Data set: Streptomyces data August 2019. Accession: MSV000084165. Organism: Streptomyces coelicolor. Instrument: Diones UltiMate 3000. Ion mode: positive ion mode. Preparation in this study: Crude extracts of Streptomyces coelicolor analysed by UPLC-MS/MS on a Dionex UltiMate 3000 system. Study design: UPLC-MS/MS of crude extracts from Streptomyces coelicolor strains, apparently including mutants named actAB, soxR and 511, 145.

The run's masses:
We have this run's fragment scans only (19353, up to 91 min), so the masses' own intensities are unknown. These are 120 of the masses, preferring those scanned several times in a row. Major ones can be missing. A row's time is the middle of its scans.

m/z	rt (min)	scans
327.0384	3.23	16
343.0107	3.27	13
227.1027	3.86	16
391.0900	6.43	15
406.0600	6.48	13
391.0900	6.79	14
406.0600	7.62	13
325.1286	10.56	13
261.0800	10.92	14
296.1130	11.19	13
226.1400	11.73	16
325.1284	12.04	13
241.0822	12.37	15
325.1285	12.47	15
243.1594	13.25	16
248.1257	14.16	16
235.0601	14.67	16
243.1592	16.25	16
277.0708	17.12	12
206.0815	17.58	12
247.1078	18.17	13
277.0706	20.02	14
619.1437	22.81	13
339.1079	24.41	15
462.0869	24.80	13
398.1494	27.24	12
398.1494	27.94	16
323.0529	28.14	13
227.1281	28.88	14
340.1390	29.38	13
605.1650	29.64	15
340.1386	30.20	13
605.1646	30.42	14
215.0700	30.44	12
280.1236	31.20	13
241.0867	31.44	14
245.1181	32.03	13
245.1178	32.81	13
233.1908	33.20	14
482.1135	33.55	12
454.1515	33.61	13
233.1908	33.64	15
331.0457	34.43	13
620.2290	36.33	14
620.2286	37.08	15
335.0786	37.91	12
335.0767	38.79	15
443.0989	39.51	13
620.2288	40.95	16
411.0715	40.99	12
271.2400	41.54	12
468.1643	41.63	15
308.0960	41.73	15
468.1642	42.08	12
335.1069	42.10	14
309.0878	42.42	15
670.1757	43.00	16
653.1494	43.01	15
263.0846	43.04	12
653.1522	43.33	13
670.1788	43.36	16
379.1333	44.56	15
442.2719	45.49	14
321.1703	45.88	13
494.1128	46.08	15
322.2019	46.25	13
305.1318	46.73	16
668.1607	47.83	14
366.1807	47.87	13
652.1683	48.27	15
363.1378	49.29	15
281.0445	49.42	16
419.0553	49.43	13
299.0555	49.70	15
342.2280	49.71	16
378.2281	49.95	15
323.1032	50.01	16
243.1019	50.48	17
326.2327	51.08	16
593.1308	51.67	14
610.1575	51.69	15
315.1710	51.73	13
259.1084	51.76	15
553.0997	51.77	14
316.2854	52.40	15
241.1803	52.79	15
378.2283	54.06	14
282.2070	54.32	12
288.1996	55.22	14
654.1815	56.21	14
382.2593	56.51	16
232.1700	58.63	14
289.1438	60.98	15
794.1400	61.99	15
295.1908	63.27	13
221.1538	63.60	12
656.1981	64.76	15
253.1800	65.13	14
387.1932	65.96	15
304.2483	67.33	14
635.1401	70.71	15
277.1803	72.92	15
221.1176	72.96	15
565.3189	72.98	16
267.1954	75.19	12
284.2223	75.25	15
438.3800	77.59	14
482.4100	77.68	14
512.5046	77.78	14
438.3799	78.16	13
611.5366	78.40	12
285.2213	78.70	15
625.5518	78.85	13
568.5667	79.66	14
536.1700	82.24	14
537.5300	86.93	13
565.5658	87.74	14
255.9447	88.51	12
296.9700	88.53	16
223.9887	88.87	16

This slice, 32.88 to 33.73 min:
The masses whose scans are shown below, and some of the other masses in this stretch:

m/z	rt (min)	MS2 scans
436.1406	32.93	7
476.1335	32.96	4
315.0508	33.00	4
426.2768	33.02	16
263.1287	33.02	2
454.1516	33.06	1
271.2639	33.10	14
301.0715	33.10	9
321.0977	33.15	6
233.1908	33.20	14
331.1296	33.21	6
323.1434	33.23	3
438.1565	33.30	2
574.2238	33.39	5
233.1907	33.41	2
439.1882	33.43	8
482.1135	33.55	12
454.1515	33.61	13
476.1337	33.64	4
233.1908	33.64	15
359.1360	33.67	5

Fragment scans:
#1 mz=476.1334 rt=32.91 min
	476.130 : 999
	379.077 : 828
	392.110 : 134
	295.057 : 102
Formula candidates: C24H23NNaO8+ 0.15. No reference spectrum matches.

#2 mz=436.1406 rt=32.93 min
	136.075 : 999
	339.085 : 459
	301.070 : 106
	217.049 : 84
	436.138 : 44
Formula candidates: C24H22NO7+ 0.46. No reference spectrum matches.

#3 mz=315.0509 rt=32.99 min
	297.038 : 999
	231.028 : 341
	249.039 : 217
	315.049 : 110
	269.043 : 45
Ion C16H11O7+, likely [M+H]+ of C16H10O7; structure open.
Peaks:
  315.049 C16H11O7+ (precursor)
  297.038 C16H9O6+
  269.043 C15H9O5+
  249.039 C12H9O6+
  231.028 C12H7O5+
Ranked candidates for C16H10O7 [M+H]+:
  Cc1c2c(cc(O)c1-c1cc(O)cc(=O)o1)C(=O)C(=O)C=C2O: 0.12
  Haematommone, CC(=O)c1c(O)cc2c(c1O)C(=O)c1c(O)cc(O)cc1C2=O: 0.08
  something else: 0.80

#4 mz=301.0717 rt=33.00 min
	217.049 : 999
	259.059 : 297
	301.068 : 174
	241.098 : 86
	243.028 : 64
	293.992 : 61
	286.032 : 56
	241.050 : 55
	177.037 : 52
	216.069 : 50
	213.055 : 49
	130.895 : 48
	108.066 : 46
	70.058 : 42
Tentative composition C16H13O6+.
Peaks:
  301.068 C16H13O6+ (precursor)
  259.059 C14H11O5+
  243.028 C13H7O5+
  241.050 C14H9O4+
  217.049 C12H9O4+
  213.055 C13H9O3+

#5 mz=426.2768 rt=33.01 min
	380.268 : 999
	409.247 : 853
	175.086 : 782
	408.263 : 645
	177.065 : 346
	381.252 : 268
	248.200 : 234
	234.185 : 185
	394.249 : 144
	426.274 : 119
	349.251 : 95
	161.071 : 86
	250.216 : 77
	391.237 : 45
Ion formula C25H36N3O3+; adduct and structure open.
Peaks:
  426.274 C25H36N3O3+ (precursor)
  409.247 C25H33N2O3+
  408.263 C25H34N3O2+
  394.249 C24H32N3O2+
  391.237 C25H31N2O2+
  381.252 C24H33N2O2+
  380.268 C24H34N3O+
  250.216 C16H28NO+
  248.200 C16H26NO+
  234.185 C15H24NO+
  177.065 C9H9N2O2+
  175.086 C10H11N2O+
  161.071 C9H9N2O+

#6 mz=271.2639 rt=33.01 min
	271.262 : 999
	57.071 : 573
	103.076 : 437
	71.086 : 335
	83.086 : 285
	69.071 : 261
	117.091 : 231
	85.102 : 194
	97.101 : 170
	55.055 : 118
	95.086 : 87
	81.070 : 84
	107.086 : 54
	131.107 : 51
Ion C17H35O2+, likely [M+H]+ of C17H34O2; structure open.
Peaks:
  271.262 C17H35O2+ (precursor)
  131.107 C7H15O2+
  117.091 C6H13O2+
  107.086 C8H11+
  103.076 C5H11O2+
  97.101 C7H13+
  95.086 C7H11+
  85.102 C6H13+
  83.086 C6H11+
  81.070 C6H9+
  71.086 C5H11+
  69.071 C5H9+
  57.071 C4H9+
  55.055 C4H7+
Ranked candidates for C17H34O2 [M+H]+:
  Methyl hexadecanoate, CCCCCCCCCCCCCCCC(=O)OC: 0.38
  something else: 0.62

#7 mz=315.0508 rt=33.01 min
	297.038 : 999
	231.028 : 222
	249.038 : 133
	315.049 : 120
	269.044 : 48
Ion C16H11O7+, likely [M+H]+ of C16H10O7; structure open.
Peaks:
  315.049 C16H11O7+ (precursor)
  297.038 C16H9O6+
  269.044 C15H9O5+
  249.038 C12H9O6+
  231.028 C12H7O5+
Ranked candidates for C16H10O7 [M+H]+:
  Cc1c2c(cc(O)c1-c1cc(O)cc(=O)o1)C(=O)C(=O)C=C2O: 0.12
  Haematommone, CC(=O)c1c(O)cc2c(c1O)C(=O)c1c(O)cc(O)cc1C2=O: 0.08
  something else: 0.80

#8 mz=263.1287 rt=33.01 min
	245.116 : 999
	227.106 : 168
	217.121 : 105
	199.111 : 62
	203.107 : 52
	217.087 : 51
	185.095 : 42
Ion C15H19O4+, likely [M+H]+ of C15H18O4; structure open.
Peaks:
  245.116 C15H17O3+
  227.106 C15H15O2+
  217.121 C14H17O2+
  217.087 C13H13O3+
  203.107 C13H15O2+
  199.111 C14H15O+
  185.095 C13H13O+

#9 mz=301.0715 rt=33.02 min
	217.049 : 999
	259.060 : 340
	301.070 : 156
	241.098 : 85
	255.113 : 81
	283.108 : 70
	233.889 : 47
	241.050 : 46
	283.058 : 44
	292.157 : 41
Tentative composition C16H13O6+.
Peaks:
  301.070 C16H13O6+ (precursor)
  283.058 C16H11O5+
  259.060 C14H11O5+
  241.050 C14H9O4+
  217.049 C12H9O4+

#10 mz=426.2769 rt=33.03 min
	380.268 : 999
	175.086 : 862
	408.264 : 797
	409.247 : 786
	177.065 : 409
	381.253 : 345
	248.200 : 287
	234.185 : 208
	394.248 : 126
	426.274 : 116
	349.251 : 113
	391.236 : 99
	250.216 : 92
Ion formula C25H36N3O3+; adduct and structure open.
Peaks:
  426.274 C25H36N3O3+ (precursor)
  409.247 C25H33N2O3+
  408.264 C25H34N3O2+
  394.248 C24H32N3O2+
  391.236 C25H31N2O2+
  381.253 C24H33N2O2+
  380.268 C24H34N3O+
  250.216 C16H28NO+
  248.200 C16H26NO+
  234.185 C15H24NO+
  177.065 C9H9N2O2+
  175.086 C10H11N2O+

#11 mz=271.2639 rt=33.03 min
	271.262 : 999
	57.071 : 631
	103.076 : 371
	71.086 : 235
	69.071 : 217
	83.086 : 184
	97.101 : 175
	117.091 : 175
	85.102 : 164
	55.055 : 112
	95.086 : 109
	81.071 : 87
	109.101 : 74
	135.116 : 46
Ion C17H35O2+, likely [M+H]+ of C17H34O2; structure open. Class: Fatty Acyls.
Peaks:
  271.262 C17H35O2+ (precursor)
  135.116 C10H15+
  117.091 C6H13O2+
  109.101 C8H13+
  103.076 C5H11O2+
  97.101 C7H13+
  95.086 C7H11+
  85.102 C6H13+
  83.086 C6H11+
  81.071 C6H9+
  71.086 C5H11+
  69.071 C5H9+
  57.071 C4H9+
  55.055 C4H7+
Ranked candidates for C17H34O2 [M+H]+:
  Methyl hexadecanoate, CCCCCCCCCCCCCCCC(=O)OC: 0.38
  something else: 0.62

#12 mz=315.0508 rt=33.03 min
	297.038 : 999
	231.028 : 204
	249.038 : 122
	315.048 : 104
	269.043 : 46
Ion C16H11O7+, likely [M+H]+ of C16H10O7; structure open.
Peaks:
  315.048 C16H11O7+ (precursor)
  297.038 C16H9O6+
  269.043 C15H9O5+
  249.038 C12H9O6+
  231.028 C12H7O5+
Ranked candidates for C16H10O7 [M+H]+:
  Cc1c2c(cc(O)c1-c1cc(O)cc(=O)o1)C(=O)C(=O)C=C2O: 0.12
  Haematommone, CC(=O)c1c(O)cc2c(c1O)C(=O)c1c(O)cc(O)cc1C2=O: 0.08
  something else: 0.80

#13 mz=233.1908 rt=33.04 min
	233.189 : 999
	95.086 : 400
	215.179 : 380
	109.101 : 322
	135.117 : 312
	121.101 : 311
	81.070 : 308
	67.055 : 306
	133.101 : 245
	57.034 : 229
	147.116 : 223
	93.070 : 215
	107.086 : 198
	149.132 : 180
Ion formula C16H25O+; adduct and structure open.
Peaks:
  233.189 C16H25O+ (precursor)
  215.179 C16H23+
  149.132 C11H17+
  147.116 C11H15+
  135.117 C10H15+
  133.101 C10H13+
  121.101 C9H13+
  109.101 C8H13+
  107.086 C8H11+
  95.086 C7H11+
  93.070 C7H9+
  81.070 C6H9+
  67.055 C5H7+
  57.034 C3H5O+

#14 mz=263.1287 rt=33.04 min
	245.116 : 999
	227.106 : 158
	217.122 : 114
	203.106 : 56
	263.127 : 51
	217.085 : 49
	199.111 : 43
Ion C15H19O4+, likely [M+H]+ of C15H18O4; structure open.
Peaks:
  263.127 C15H19O4+ (precursor)
  245.116 C15H17O3+
  227.106 C15H15O2+
  217.122 C14H17O2+
  217.085 C13H13O3+
  203.106 C13H15O2+
  199.111 C14H15O+

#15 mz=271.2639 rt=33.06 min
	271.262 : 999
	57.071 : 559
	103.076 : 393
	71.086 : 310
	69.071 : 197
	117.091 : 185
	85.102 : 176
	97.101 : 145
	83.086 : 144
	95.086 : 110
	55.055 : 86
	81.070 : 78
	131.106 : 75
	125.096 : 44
Ion C17H35O2+, likely [M+H]+ of C17H34O2; structure open. Class: Fatty Acyls.
Peaks:
  271.262 C17H35O2+ (precursor)
  131.106 C7H15O2+
  125.096 C8H13O+
  117.091 C6H13O2+
  103.076 C5H11O2+
  97.101 C7H13+
  95.086 C7H11+
  85.102 C6H13+
  83.086 C6H11+
  81.070 C6H9+
  71.086 C5H11+
  69.071 C5H9+
  57.071 C4H9+
  55.055 C4H7+
Ranked candidates for C17H34O2 [M+H]+:
  Methyl hexadecanoate, CCCCCCCCCCCCCCCC(=O)OC: 0.38
  something else: 0.62

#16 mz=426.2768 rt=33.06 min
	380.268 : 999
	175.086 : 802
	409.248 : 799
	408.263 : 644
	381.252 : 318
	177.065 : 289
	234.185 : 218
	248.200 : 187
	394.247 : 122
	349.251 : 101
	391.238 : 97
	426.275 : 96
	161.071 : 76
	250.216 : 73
Ion formula C25H36N3O3+; adduct and structure open.
Peaks:
  426.275 C25H36N3O3+ (precursor)
  409.248 C25H33N2O3+
  408.263 C25H34N3O2+
  394.247 C24H32N3O2+
  391.238 C25H31N2O2+
  381.252 C24H33N2O2+
  380.268 C24H34N3O+
  250.216 C16H28NO+
  248.200 C16H26NO+
  234.185 C15H24NO+
  177.065 C9H9N2O2+
  175.086 C10H11N2O+
  161.071 C9H9N2O+

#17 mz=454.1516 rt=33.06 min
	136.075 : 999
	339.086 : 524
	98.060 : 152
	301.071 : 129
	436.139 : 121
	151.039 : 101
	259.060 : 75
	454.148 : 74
Precursor loses H2O to 436.139. Formula candidates: C24H24NO8+ 0.64. Assuming C24H24NO8+: assigned ions: 436.139 C24H22NO7+, 339.086 C19H15O6+, 301.071 C16H13O6+, 259.060 C14H11O5+, 151.039 C8H7O3+, 136.075 C8H10NO+, 98.060 C5H8NO+. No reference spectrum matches.

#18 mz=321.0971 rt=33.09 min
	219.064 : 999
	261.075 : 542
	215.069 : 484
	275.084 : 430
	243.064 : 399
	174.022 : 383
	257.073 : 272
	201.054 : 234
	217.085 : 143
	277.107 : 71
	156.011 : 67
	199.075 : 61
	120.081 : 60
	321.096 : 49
Ion C16H17O7+, likely [M+H]+ of C16H16O7; structure open.
Peaks:
  321.096 C16H17O7+ (precursor)
  277.107 C15H17O5+
  261.075 C14H13O5+
  243.064 C14H11O4+
  219.064 C12H11O4+
  217.085 C13H13O3+
  215.069 C13H11O3+
  201.054 C12H9O3+
  199.075 C13H11O2+

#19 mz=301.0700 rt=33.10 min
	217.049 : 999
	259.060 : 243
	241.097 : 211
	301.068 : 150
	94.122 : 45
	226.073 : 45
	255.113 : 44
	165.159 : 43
Ion formula C16H13O6+; adduct and structure open. This scan alone may not settle the call.
Peaks:
  301.068 C16H13O6+ (precursor)
  259.060 C14H11O5+
  217.049 C12H9O4+

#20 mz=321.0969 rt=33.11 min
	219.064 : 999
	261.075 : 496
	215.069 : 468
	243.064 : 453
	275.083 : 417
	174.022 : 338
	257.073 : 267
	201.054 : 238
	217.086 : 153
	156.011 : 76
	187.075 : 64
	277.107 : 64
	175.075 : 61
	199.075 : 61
Ion C16H17O7+, likely [M+H]+ of C16H16O7; structure open.
Peaks:
  277.107 C15H17O5+
  261.075 C14H13O5+
  243.064 C14H11O4+
  219.064 C12H11O4+
  217.086 C13H13O3+
  215.069 C13H11O3+
  201.054 C12H9O3+
  199.075 C13H11O2+
  187.075 C12H11O2+
  175.075 C11H11O2+

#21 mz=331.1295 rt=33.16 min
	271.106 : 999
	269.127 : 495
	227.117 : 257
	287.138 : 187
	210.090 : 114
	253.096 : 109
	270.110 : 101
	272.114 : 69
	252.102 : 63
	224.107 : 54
Ion C17H19N2O5+, likely [M+H]+ of C17H18N2O5; structure open.
Peaks:
  287.138 C16H19N2O3+
  271.106 C15H15N2O3+
  269.127 C16H17N2O2+
  253.096 C15H13N2O2+
  252.102 C16H14NO2+
  227.117 C14H15N2O+
  224.107 C15H14NO+
  210.090 C14H12NO+

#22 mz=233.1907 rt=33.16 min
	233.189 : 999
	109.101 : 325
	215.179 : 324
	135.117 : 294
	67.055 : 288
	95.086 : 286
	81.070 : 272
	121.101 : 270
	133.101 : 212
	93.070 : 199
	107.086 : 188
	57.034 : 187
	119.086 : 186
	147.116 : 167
Ion formula C16H25O+; adduct and structure open.
Peaks:
  233.189 C16H25O+ (precursor)
  215.179 C16H23+
  147.116 C11H15+
  135.117 C10H15+
  133.101 C10H13+
  121.101 C9H13+
  119.086 C9H11+
  109.101 C8H13+
  107.086 C8H11+
  95.086 C7H11+
  93.070 C7H9+
  81.070 C6H9+
  67.055 C5H7+
  57.034 C3H5O+

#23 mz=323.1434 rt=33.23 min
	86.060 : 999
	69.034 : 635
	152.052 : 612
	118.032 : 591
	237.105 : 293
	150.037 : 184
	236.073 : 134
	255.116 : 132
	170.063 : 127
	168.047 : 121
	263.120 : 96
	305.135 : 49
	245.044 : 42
Tentative composition C16H23N2O3S+.
Peaks:
  263.120 C14H19N2OS+
  255.116 C12H19N2O2S+
  237.105 C12H17N2OS+
  236.073 C12H14NO2S+
  170.063 C8H12NOS+
  168.047 C8H10NOS+
  152.052 C8H10NS+
  150.037 C8H8NS+
  118.032 C4H8NOS+
  86.060 C4H8NO+
  69.034 C4H5O+

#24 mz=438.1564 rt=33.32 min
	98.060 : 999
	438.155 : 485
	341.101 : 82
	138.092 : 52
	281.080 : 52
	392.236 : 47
Fragments with one fitting formula: 138.092 C8H12NO+, 98.060 C5H8NO+. Formula candidates: C24H24NO7+ 0.26. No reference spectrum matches.

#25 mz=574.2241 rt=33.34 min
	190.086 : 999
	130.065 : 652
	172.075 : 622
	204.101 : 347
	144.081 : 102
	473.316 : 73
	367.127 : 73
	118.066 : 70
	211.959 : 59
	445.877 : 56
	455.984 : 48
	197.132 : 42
Fragments with one fitting formula: 144.081 C10H10N+, 130.065 C9H8N+, 118.066 C8H8N+. Often a marker: 130.065 (indole methylene); isomers are possible. Formula candidates: C24H36N3O13+ 0.08. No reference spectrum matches.

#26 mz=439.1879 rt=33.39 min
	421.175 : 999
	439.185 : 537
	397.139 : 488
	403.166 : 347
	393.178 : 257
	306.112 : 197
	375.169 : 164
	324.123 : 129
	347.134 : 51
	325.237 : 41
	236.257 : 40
Tentative composition C24H27N2O6+.
Peaks:
  439.185 C24H27N2O6+ (precursor)
  421.175 C24H25N2O5+
  403.166 C24H23N2O4+
  397.139 C21H21N2O6+
  375.169 C23H23N2O3+
  324.123 C19H18NO4+
  306.112 C19H16NO3+

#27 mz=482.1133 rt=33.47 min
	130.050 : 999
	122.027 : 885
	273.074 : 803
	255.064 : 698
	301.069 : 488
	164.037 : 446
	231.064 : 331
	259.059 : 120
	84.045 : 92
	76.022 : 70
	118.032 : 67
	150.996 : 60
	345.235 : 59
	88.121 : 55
Ion C21H24NO10S+, likely [M+H]+ of C21H23NO10S; structure open.
Peaks:
  273.074 C15H13O5+
  259.059 C14H11O5+
  255.064 C15H11O4+
  231.064 C13H11O4+
  164.037 C5H10NO3S+
  130.050 C5H8NO3+
  122.027 C3H8NO2S+
  118.032 C4H8NOS+
  84.045 C4H6NO+
  76.022 C2H6NS+
Ranked candidates for C21H23NO10S [M+H]+:
  CC(=O)NC(CSC12CC(CC(=O)O)OC(C)C1(O)C(=O)c1c(O)cccc1C2=O)C(=O)O: 0.19
  something else: 0.81

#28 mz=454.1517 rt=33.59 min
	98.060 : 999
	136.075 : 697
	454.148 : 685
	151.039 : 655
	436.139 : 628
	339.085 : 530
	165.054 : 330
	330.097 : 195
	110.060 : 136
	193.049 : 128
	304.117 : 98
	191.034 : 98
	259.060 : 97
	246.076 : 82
Precursor loses H2O to 436.139. Formula candidates: C24H24NO8+ 0.65; C19H29NNaO8S+ 0.29. Assuming C24H24NO8+: assigned ions: 436.139 C24H22NO7+, 339.085 C19H15O6+, 330.097 C17H16NO6+, 304.117 C16H18NO5+, 259.060 C14H11O5+, 246.076 C13H12NO4+, 193.049 C10H9O4+, 191.034 C10H7O4+, 165.054 C9H9O3+, 151.039 C8H7O3+, 136.075 C8H10NO+, 110.060 C6H8NO+, 98.060 C5H8NO+. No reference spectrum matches.

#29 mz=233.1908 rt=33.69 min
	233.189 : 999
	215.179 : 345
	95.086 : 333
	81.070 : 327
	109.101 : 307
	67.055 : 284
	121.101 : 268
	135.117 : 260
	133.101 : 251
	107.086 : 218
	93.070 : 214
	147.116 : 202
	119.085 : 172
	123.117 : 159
Ion formula C16H25O+; adduct and structure open.
Peaks:
  233.189 C16H25O+ (precursor)
  215.179 C16H23+
  147.116 C11H15+
  135.117 C10H15+
  133.101 C10H13+
  123.117 C9H15+
  121.101 C9H13+
  119.085 C9H11+
  109.101 C8H13+
  107.086 C8H11+
  95.086 C7H11+
  93.070 C7H9+
  81.070 C6H9+
  67.055 C5H7+

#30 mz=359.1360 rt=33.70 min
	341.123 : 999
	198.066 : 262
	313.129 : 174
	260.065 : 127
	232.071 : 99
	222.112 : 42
Ion C17H19N4O5+, likely [M+H]+ of C17H18N4O5; structure open.
Peaks:
  341.123 C17H17N4O4+
  313.129 C16H17N4O3+
  260.065 C12H10N3O4+
  232.071 C11H10N3O3+
  222.112 C12H16NO3+
  198.066 C11H8N3O+

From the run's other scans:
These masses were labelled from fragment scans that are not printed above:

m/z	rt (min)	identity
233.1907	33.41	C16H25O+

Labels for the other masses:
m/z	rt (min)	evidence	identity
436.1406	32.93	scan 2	unlabelled
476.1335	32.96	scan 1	unlabelled
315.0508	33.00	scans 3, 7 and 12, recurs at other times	probably C16H10O7 [M+H]+ (perhaps background, or a peak's tail)
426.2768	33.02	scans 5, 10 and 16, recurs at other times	C25H36N3O3+ (perhaps background, or a peak's tail)
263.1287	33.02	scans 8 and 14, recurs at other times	probably C15H18O4 [M+H]+ (perhaps background, or a peak's tail)
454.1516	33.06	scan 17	unlabelled
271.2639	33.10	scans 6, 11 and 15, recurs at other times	probably C17H34O2 [M+H]+ (perhaps background, or a peak's tail)
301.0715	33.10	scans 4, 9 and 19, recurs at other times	tentatively C16H13O6+ (perhaps background, or a peak's tail)
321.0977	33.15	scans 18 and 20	probably C16H16O7 [M+H]+
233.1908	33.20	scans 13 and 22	C16H25O+
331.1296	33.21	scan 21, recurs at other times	probably C17H18N2O5 [M+H]+ (perhaps background, or a peak's tail)
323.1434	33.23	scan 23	tentatively C16H23N2O3S+
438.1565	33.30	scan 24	unlabelled
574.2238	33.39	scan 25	unlabelled
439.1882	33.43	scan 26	tentatively C24H27N2O6+
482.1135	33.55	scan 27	probably C21H23NO10S [M+H]+
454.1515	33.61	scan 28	unlabelled
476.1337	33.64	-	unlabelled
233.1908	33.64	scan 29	C16H25O+
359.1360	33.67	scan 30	probably C17H18N4O5 [M+H]+